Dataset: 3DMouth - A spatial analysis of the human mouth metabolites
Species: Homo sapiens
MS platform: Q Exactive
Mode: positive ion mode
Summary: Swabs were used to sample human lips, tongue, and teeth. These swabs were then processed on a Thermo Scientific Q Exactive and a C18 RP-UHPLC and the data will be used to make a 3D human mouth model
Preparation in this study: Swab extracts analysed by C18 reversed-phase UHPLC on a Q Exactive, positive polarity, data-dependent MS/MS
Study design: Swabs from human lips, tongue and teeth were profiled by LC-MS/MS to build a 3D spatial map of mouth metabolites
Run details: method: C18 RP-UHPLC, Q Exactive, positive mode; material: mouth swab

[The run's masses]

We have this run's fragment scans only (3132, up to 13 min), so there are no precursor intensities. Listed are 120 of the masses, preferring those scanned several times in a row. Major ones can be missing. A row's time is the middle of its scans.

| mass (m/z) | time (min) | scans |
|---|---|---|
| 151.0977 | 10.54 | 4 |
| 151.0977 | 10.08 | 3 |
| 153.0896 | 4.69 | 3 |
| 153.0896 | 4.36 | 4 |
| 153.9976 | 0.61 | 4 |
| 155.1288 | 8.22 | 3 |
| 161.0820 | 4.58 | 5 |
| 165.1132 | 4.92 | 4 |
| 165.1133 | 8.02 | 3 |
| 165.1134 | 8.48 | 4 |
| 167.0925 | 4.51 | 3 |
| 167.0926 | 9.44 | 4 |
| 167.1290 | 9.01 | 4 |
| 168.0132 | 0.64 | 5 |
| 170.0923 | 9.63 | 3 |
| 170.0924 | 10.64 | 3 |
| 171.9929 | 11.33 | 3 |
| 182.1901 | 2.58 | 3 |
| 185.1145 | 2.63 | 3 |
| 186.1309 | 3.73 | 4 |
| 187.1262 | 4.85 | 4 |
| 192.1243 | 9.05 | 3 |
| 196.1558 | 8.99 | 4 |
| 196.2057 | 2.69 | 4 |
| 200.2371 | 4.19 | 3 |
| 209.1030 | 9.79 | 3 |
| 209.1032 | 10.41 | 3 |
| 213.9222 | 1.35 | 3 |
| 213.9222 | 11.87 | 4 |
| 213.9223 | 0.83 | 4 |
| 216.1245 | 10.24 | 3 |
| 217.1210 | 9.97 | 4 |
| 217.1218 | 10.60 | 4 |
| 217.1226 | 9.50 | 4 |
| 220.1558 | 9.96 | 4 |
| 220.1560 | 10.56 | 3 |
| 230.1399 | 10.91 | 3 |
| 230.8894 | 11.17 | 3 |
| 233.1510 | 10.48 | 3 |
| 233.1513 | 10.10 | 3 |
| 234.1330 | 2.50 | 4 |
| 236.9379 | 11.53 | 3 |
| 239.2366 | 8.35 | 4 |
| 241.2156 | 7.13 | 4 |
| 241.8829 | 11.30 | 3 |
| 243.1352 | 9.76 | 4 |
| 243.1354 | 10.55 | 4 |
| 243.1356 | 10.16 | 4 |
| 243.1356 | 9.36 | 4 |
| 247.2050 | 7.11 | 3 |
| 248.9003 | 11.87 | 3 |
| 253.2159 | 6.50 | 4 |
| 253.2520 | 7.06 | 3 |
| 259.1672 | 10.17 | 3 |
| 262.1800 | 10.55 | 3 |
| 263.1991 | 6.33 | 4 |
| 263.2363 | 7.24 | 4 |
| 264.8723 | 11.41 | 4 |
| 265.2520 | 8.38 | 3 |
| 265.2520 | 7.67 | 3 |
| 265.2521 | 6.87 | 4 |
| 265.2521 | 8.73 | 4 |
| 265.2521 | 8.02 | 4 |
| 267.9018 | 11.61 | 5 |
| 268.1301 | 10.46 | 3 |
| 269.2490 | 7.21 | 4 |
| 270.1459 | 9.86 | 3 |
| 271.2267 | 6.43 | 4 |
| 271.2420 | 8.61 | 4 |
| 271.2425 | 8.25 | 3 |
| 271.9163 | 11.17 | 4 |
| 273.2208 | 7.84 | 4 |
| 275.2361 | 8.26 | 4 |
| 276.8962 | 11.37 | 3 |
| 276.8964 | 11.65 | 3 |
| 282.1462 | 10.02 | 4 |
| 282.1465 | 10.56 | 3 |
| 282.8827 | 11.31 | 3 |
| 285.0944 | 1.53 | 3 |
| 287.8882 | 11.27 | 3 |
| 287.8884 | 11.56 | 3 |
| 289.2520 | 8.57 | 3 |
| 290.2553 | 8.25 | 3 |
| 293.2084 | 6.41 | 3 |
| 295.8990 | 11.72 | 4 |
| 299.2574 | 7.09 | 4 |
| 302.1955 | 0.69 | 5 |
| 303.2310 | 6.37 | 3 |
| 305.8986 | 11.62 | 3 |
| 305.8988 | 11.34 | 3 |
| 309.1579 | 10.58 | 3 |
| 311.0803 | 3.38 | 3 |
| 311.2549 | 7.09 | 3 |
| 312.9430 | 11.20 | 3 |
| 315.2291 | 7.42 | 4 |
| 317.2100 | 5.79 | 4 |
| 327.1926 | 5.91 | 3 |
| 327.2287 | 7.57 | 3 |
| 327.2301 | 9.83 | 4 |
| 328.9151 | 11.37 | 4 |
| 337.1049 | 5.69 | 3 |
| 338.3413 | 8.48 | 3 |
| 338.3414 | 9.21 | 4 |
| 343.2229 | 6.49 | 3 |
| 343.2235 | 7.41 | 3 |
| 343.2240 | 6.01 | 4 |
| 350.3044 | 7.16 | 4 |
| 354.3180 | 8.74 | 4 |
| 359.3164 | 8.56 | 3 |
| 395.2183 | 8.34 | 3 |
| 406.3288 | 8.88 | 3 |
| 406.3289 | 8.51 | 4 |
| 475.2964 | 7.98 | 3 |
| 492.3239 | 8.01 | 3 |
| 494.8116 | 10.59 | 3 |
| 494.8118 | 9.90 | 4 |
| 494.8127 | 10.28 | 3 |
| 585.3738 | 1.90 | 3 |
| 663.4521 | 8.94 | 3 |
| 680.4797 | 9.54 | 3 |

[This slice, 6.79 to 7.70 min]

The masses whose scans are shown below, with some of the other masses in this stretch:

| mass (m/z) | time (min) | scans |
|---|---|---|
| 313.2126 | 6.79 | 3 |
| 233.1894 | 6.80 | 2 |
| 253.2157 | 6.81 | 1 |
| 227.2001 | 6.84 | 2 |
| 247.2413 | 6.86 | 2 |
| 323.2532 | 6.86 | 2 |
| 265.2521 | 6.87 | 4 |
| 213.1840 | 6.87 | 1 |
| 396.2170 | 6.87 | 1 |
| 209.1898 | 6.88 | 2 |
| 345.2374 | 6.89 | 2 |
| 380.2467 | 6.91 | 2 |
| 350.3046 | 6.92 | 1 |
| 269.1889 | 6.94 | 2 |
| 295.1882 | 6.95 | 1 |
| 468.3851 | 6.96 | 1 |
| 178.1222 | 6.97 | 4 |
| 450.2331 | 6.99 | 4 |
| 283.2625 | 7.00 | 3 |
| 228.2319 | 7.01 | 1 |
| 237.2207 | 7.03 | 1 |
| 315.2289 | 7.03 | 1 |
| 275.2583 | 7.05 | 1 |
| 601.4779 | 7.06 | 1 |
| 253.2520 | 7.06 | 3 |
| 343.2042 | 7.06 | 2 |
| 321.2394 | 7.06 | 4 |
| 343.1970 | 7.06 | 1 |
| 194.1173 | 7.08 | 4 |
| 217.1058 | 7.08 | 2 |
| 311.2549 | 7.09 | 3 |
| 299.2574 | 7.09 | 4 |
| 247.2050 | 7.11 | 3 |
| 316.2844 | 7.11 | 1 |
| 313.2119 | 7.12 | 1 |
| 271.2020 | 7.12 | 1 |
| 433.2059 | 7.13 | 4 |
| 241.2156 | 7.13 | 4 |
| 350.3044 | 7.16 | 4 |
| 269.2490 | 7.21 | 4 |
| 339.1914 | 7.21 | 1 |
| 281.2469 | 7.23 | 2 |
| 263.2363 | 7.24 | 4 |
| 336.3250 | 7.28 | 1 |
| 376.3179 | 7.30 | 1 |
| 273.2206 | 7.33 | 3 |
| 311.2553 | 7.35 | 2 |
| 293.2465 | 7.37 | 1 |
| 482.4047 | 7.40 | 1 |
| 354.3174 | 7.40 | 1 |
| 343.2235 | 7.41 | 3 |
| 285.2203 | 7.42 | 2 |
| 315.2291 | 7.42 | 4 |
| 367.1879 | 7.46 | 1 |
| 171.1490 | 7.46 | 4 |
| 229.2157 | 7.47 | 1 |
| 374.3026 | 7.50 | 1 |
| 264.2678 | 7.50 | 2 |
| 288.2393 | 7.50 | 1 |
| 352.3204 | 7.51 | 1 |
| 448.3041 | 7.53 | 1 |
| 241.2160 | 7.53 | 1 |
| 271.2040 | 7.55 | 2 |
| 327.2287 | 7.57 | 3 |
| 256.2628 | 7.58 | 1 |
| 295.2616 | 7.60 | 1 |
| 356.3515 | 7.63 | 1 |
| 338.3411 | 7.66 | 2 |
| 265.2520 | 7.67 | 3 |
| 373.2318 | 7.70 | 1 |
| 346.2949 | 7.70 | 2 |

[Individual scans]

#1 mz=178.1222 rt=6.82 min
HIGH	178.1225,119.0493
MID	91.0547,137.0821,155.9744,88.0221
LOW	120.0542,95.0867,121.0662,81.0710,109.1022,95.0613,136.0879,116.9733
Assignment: Ion formula C11H16NO+; adduct and structure open. This scan alone may not settle the call. (p = 0.98).
Peak formulas, by exact mass:
178.1225 = precursor
121.0662 = C8H9O+ (C3H7N lost)
119.0493 = C8H7O+ (C3H9N lost)
109.1022 = C8H13+ (C3H3NO lost)
95.0867 = C7H11+ (C4H5NO lost)
91.0547 = C7H7+ (C4H9NO lost)
81.0710 = C6H9+ (C5H7NO lost)

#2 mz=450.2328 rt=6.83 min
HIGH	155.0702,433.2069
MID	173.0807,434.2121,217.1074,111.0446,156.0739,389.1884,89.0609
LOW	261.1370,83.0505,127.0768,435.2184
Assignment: [M+NH4]+ of C20H32O10, probably 1,4,7,14,17,20-hexaoxacyclohexacosane-8,13,21,26-tetrone, O=C1CCCCC(=O)OCCOCCOC(=O)CCCCC(=O)OCCOCCO1. (p = 0.74). Class: Carboxylic acids and derivatives.
Structure candidates for C20H32O10 [M+NH4]+, most likely first:
1,4,7,14,17,20-hexaoxacyclohexacosane-8,13,21,26-tetrone, O=C1CCCCC(=O)OCCOCCOC(=O)CCCCC(=O)OCCOCCO1 (74%)
other (26%)
Peak formulas, by exact mass:
433.2069 = C20H33O10+ (NH3 lost)
217.1074 = C10H17O5+
173.0807 = C8H13O4+
155.0702 = C8H11O3+
111.0446 = C6H7O2+
89.0609 = C4H9O2+

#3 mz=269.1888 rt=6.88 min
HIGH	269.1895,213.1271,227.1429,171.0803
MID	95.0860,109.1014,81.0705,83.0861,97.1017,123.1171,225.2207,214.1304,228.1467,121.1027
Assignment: Mass differences fit C3H6 to 227.1429, C4H8 to 213.1271. By mass alone: 123.1171 C9H15+, 109.1014 C8H13+, 97.1017 C7H13+, 95.0860 C7H11+, 83.0861 C6H11+, 81.0705 C6H9+.

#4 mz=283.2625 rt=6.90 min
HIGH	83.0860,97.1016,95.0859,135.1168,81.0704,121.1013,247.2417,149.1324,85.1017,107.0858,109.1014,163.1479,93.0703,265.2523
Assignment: Ion formula C18H35O2+; adduct and structure open. (p = 1.00).
Peak formulas, by exact mass:
149.1324 = C11H17+
135.1168 = C10H15+
121.1013 = C9H13+
109.1014 = C8H13+
107.0858 = C8H11+
97.1016 = C7H13+
95.0859 = C7H11+
93.0703 = C7H9+
85.1017 = C6H13+
83.0860 = C6H11+
81.0704 = C6H9+

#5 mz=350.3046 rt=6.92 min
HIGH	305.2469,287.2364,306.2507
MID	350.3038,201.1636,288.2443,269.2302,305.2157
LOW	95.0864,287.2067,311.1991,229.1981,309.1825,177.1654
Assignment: Best ion formula, uncertain: C22H40NO2+. This scan alone may not settle the call.

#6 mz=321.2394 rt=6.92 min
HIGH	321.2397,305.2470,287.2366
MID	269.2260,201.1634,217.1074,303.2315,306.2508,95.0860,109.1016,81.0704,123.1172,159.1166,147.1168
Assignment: Best ion formula, uncertain: C18H34NaO3+.

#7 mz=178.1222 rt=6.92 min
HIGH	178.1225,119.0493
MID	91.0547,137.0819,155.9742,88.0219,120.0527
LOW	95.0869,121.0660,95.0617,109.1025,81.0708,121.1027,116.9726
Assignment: Ion formula C11H16NO+; adduct and structure open. This scan alone may not settle the call. (p = 0.94).
Peak formulas, by exact mass:
178.1225 = precursor
121.1027 = C9H13+ (C2H3NO lost)
121.0660 = C8H9O+ (C3H7N lost)
119.0493 = C8H7O+ (C3H9N lost)
109.1025 = C8H13+ (C3H3NO lost)
95.0869 = C7H11+ (C4H5NO lost)
91.0547 = C7H7+ (C4H9NO lost)
81.0708 = C6H9+ (C5H7NO lost)

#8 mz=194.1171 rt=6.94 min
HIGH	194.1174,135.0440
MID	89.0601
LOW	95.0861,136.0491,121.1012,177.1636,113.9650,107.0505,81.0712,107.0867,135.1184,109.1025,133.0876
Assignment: Ion formula C11H16NO2+; adduct and structure open. (p = 1.00).
Structure candidates for C11H16NO2 [M]+, most likely first:
(4-carboxyphenyl)methyl-trimethylazanium, C[N+](C)(C)Cc1ccc(C(=O)O)cc1 (9%)
C[N+](C)(C)CC(=O)c1ccc(O)cc1 (in silico) (5%)
other (86%)
Peak formulas, by exact mass:
194.1174 = precursor
135.1184 = C10H15+ (CHNO2 lost)
135.0440 = C8H7O2+ (C3H9N lost)
121.1012 = C9H13+ (C2H3NO2 lost)
109.1025 = C8H13+ (C3H3NO2 lost)
107.0867 = C8H11+ (C3H5NO2 lost)
107.0505 = C7H7O+ (C4H9NO lost)
95.0861 = C7H11+ (C4H5NO2 lost)
81.0712 = C6H9+

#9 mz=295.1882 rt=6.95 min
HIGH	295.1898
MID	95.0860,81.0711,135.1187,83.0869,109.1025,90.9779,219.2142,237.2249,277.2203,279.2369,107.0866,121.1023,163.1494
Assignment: Best ion formula, uncertain: C15H28NaO4+. This ion alone may not settle the call. (p = 0.89).
Peak formulas, by exact mass:
295.1898 = precursor
163.1494 = C12H19+
121.1023 = C9H13+
109.1025 = C8H13+
107.0866 = C8H11+
95.0860 = C7H11+
83.0869 = C6H11+
81.0711 = C6H9+

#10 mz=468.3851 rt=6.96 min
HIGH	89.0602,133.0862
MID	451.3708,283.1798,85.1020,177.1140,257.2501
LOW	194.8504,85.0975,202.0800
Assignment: By mass alone: 89.0602 C4H9O2+, 85.1020 C6H13+.

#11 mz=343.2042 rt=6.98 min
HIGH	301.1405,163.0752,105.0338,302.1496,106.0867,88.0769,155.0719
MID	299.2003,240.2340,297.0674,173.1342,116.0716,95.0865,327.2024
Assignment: By mass alone: 116.0716 C5H10NO2+, 106.0867 C4H12NO2+, 95.0865 C7H11+, 88.0769 C4H10NO+.

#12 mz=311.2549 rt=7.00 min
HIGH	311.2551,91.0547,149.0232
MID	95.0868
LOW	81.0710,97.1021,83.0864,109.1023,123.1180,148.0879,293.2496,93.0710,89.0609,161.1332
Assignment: By mass alone: 95.0868 C7H11+, 91.0547 C7H7+.

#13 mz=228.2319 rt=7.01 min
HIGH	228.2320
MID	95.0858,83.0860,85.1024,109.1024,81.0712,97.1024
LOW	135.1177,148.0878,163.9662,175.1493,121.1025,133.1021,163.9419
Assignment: Ion formula C14H30NO+; adduct and structure open. (p = 0.94).
Peak formulas, by exact mass:
228.2320 = precursor
121.1025 = C9H13+
109.1024 = C8H13+
97.1024 = C7H13+
95.0858 = C7H11+
85.1024 = C6H13+
83.0860 = C6H11+
81.0712 = C6H9+

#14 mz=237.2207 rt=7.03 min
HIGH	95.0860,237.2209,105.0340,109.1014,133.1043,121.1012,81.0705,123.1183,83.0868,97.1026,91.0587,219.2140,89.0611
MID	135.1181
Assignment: Ion formula C16H29O+; adduct and structure open. This scan alone may not settle the call. (p = 0.98).
Peak formulas, by exact mass:
237.2209 = precursor
135.1181 = C10H15+
123.1183 = C9H15+
121.1012 = C9H13+
109.1014 = C8H13+
97.1026 = C7H13+
95.0860 = C7H11+
83.0868 = C6H11+
81.0705 = C6H9+

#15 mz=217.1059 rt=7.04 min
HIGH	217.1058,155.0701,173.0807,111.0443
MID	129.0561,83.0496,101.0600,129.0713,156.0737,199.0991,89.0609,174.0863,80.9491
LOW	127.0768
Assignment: By mass alone: 89.0609 C4H9O2+, 83.0496 C5H7O+.

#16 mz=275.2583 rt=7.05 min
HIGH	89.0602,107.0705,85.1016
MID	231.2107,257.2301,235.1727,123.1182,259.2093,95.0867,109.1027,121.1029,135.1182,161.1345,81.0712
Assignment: Likely formula C16H34O3 ([M+H]+, ion C16H35O3+). (p = 0.78).
Structure candidates for C16H34O3 [M+H]+, most likely first:
2-(2-dodecoxyethoxy)ethanol, CCCCCCCCCCCCOCCOCCO (49%)
other (51%)
Peak formulas, by exact mass:
135.1182 = C10H15+
123.1182 = C9H15+
107.0705 = C4H11O3+
95.0867 = C7H11+
85.1016 = C6H13+
81.0712 = C6H9+

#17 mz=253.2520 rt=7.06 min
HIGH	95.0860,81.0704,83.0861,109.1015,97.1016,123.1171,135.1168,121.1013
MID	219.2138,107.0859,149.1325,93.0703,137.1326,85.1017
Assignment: Ion formula C17H33O+; adduct and structure open. (p = 1.00).
Structure candidates, most likely first:
Methyl hexadecanoate, CCCCCCCCCCCCCCCC(=O)OC as [M+H-H2O]+ (6%)
FA 17:0, CCCCCCCCCCCCCCCCC(=O)O as [M+H-H2O]+ (6%)
heptadec-10-en-2-one, CCCCCCC=CCCCCCCCC(C)=O as [M+H]+ (5%)
4-hydroxyheptadecan-6-one, CCCCCCCCCCCC(=O)CC(O)CCC as [M+H-H2O]+ (4%)
other (79%)
Peak formulas, by exact mass:
137.1326 = C10H17+
135.1168 = C10H15+
123.1171 = C9H15+
121.1013 = C9H13+
109.1015 = C8H13+
107.0859 = C8H11+
97.1016 = C7H13+
95.0860 = C7H11+
93.0703 = C7H9+
85.1017 = C6H13+
83.0861 = C6H11+
81.0704 = C6H9+

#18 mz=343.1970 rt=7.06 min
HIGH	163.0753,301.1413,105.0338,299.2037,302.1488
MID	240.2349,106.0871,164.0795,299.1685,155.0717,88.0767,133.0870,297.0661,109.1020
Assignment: Best ion formula, uncertain: C15H27N4O5+. This spectrum alone may not be enough to confirm it. (p = 0.69).
Peak formulas, by exact mass:
163.0753 = C10H11O2+
155.0717 = C8H11O3+
133.0870 = C6H13O3+
109.1020 = C8H13+
106.0871 = C4H12NO2+
105.0338 = C7H5O+
88.0767 = C4H10NO+

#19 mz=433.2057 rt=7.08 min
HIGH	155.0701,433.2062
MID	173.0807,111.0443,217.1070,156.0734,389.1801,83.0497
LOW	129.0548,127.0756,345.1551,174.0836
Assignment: Tentatively Lactone G (AA-DEG), O=C1CCCCC(=O)OCCOCCO1 (C10H16O5, [2M+H]+). This ion alone may not settle the call. (p = 0.58).
Peak formulas, by exact mass:
433.2062 = precursor
217.1070 = C10H17O5+
173.0807 = C8H13O4+
155.0701 = C8H11O3+
129.0548 = C6H9O3+
127.0756 = C7H11O2+
111.0443 = C6H7O2+
83.0497 = C5H7O+

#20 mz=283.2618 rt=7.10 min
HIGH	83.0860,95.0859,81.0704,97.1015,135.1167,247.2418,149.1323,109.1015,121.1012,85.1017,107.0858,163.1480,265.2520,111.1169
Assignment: Likely formula C18H34O2 ([M+H]+, ion C18H35O2+). (p = 0.87). Class: Fatty Acyls.
Peak formulas, by exact mass:
149.1323 = C11H17+
135.1167 = C10H15+
121.1012 = C9H13+
111.1169 = C8H15+
109.1015 = C8H13+
107.0858 = C8H11+
97.1015 = C7H13+
95.0859 = C7H11+
85.1017 = C6H13+
83.0860 = C6H11+
81.0704 = C6H9+

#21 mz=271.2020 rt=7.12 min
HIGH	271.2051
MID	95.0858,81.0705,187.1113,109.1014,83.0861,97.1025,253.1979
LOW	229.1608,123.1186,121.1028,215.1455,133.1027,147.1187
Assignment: By mass alone: 109.1014 C8H13+, 95.0858 C7H11+, 83.0861 C6H11+, 81.0705 C6H9+.

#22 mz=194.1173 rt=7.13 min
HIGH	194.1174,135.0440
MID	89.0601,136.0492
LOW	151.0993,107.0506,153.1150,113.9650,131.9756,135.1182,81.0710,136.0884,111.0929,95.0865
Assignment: Ion formula C11H16NO2+; adduct and structure open. (p = 0.99).
Peak formulas, by exact mass:
194.1174 = precursor
135.1182 = C10H15+ (CHNO2 lost)
135.0440 = C8H7O2+ (C3H9N lost)
107.0506 = C7H7O+ (C4H9NO lost)

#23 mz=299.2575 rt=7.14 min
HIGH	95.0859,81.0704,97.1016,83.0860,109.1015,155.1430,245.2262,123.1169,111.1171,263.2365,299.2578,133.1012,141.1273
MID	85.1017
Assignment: Ion formula C18H35O3+; adduct and structure open. (p = 1.00).
Peak formulas, by exact mass:
299.2578 = precursor
155.1430 = C10H19O+
141.1273 = C9H17O+
133.1012 = C10H13+
123.1169 = C9H15+
111.1171 = C8H15+
109.1015 = C8H13+
97.1016 = C7H13+
95.0859 = C7H11+
85.1017 = C6H13+
83.0860 = C6H11+
81.0704 = C6H9+

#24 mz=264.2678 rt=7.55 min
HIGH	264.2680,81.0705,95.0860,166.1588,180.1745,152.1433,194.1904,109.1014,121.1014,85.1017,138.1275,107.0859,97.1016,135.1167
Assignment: By mass alone: 152.1433 C10H18N+, 138.1275 C9H16N+, 135.1167 C10H15+, 121.1014 C9H13+, 109.1014 C8H13+, 107.0859 C8H11+, 97.1016 C7H13+, 95.0860 C7H11+, 85.1017 C6H13+, 81.0705 C6H9+.

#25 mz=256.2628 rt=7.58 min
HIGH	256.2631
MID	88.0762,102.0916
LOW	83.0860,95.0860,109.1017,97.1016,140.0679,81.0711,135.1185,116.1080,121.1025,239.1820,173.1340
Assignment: Ranked ion formulas (unconfirmed): C16H34NO+, score 0.86. Top candidate: [M+H]+ of C16H33NO. Assuming C16H34NO+: fragments: 121.1025 C9H13+, 116.1080 C6H14NO+, 109.1017 C8H13+, 102.0916 C5H12NO+, 97.1016 C7H13+, 95.0860 C7H11+, 88.0762 C4H10NO+, 83.0860 C6H11+, 81.0711 C6H9+.

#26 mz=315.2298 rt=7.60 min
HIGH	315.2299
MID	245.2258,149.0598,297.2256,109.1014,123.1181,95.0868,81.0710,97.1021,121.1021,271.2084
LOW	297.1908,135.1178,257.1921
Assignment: By mass alone: 135.1178 C10H15+, 123.1181 C9H15+, 121.1021 C9H13+, 109.1014 C8H13+, 97.1021 C7H13+, 95.0868 C7H11+, 81.0710 C6H9+.

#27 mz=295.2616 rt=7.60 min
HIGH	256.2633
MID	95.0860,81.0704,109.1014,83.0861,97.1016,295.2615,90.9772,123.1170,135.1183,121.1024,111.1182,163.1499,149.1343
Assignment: Best ion formula, uncertain: C19H35O2+. This ion alone may not settle the call. (p = 0.53).
Peak formulas, by exact mass:
295.2615 = precursor
163.1499 = C12H19+
135.1183 = C10H15+
123.1170 = C9H15+
121.1024 = C9H13+
111.1182 = C8H15+
109.1014 = C8H13+
97.1016 = C7H13+
95.0860 = C7H11+
83.0861 = C6H11+
81.0704 = C6H9+

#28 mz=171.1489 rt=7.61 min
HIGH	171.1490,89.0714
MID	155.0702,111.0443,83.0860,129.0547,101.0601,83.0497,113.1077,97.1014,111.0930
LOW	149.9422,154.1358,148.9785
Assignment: Likely formula C9H18N2O ([M+H]+, ion C9H19N2O+). (p = 0.72).
Peak formulas, by exact mass:
171.1490 = precursor
113.1077 = C6H13N2+ (C3H6O lost)
111.0930 = C6H11N2+ (C3H8O lost)
97.1014 = C7H13+ (C2H6N2O lost)
89.0714 = C3H9N2O+ (C6H10 lost)
83.0860 = C6H11+ (C3H8N2O lost)
83.0497 = C5H7O+ (C4H12N2 lost)

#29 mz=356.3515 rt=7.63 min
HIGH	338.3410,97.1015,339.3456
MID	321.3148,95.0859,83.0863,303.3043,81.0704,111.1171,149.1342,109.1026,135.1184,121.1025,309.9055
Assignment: Best ion formula, uncertain: C22H46NO2+.

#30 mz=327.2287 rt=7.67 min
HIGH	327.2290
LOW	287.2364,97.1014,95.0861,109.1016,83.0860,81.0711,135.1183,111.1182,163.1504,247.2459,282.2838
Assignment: Tentatively 4-tridecylbenzoic acid, CCCCCCCCCCCCCc1ccc(C(=O)O)cc1 or a related isomer (C20H32O2, [M+Na]+). (p = 0.53).
Peak formulas, by exact mass:
327.2290 = precursor
135.1183 = C10H15+
111.1182 = C8H15+
109.1016 = C8H13+
97.1014 = C7H13+
95.0861 = C7H11+
83.0860 = C6H11+
81.0711 = C6H9+

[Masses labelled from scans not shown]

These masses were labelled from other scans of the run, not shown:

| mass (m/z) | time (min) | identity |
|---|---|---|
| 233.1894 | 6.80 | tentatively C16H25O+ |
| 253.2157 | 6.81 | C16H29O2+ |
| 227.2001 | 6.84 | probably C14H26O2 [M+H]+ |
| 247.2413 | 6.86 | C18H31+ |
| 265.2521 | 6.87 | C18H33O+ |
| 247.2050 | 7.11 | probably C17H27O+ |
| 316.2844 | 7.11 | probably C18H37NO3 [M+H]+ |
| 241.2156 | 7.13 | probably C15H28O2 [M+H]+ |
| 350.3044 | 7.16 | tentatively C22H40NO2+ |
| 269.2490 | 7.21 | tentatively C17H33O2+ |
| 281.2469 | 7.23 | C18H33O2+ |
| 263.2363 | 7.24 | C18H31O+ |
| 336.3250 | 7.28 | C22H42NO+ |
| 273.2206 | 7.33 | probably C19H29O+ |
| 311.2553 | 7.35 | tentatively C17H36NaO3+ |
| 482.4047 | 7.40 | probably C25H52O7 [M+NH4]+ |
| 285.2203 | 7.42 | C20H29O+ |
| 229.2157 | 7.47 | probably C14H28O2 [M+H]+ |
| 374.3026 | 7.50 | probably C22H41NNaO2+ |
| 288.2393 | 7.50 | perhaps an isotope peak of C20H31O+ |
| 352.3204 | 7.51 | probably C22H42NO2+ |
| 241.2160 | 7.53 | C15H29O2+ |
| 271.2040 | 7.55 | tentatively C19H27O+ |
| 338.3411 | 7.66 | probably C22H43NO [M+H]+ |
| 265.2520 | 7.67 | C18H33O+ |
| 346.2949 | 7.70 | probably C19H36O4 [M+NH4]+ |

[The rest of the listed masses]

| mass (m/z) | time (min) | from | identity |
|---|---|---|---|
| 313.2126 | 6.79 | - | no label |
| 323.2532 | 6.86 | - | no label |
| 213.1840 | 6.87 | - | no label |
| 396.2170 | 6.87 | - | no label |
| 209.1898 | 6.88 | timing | probably [M+H-H2O]+ of the molecule that gives 227.2001 (C14H26O2) |
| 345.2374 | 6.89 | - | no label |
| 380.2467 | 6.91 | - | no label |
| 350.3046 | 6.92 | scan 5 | tentatively C22H40NO2+ |
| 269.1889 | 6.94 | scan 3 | no label |
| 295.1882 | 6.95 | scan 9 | tentatively C15H28NaO4+ |
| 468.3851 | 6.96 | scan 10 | no label |
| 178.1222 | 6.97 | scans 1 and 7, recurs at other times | probably C11H16NO+ (perhaps background, or a peak's tail) |
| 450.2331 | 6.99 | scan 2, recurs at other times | likely 1,4,7,14,17,20-hexaoxacyclohexacosane-8,13,21,26-tetrone, C20H32O10 [M+NH4]+, usually a lab contaminant (perhaps background, or a peak's tail) |
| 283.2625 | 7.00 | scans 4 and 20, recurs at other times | probably C18H34O2 [M+H]+ (perhaps background, or a peak's tail) |
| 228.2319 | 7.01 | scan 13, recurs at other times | C14H30NO+ (perhaps background, or a peak's tail) |
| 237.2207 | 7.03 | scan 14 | probably C16H29O+ |
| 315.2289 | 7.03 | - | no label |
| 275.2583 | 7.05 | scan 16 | probably C16H34O3 [M+H]+ |
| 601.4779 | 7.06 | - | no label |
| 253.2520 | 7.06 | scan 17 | C17H33O+ |
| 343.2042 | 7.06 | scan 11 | no label |
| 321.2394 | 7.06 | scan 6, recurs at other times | tentatively C18H34NaO3+ (perhaps background, or a peak's tail) |
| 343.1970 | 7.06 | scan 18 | tentatively C15H27N4O5+ |
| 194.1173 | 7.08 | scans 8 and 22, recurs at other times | C11H16NO2+ (perhaps background, or a peak's tail) |
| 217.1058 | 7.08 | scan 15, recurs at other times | no label (perhaps background, or a peak's tail) |
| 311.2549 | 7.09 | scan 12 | no label |
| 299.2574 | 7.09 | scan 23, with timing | probably [M+H-NH3]+ of the molecule that gives 316.2844 (C18H37NO3) |
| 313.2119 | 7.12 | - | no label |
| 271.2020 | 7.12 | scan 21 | no label |
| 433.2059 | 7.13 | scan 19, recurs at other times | tentatively Lactone G (AA-DEG), C10H16O5 [2M+H]+, usually a lab contaminant (perhaps background, or a peak's tail) |
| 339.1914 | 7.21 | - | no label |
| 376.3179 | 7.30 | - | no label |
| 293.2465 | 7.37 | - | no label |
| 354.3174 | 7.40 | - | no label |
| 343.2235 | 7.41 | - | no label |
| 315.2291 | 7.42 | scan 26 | no label |
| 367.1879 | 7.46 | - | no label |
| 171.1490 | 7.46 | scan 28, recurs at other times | probably C9H18N2O [M+H]+ (perhaps background, or a peak's tail) |
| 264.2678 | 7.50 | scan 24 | no label |
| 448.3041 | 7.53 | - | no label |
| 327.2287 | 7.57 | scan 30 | tentatively 4-tridecylbenzoic acid or an isomer, C20H32O2 [M+Na]+ |
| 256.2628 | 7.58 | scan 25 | no label |
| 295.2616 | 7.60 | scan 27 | tentatively C19H35O2+ |
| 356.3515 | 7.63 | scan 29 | tentatively C22H46NO2+ |
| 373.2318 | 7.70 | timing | probably [M+2Na-H]+ of the molecule that gives 346.2949 (C19H36O4) |

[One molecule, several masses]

- At 6.84 min, 2 masses probably come from one molecule, C14H26O2: 227.2001 [M+H]+ and 209.1898 [M+H-H2O]+.
- At 7.11 min, 2 masses probably come from one molecule, C18H37NO3: 316.2844 [M+H]+ and 299.2574 [M+H-NH3]+.
- At 7.70 min, 2 masses probably come from one molecule, C19H36O4: 346.2949 [M+NH4]+ and 373.2318 [M+2Na-H]+.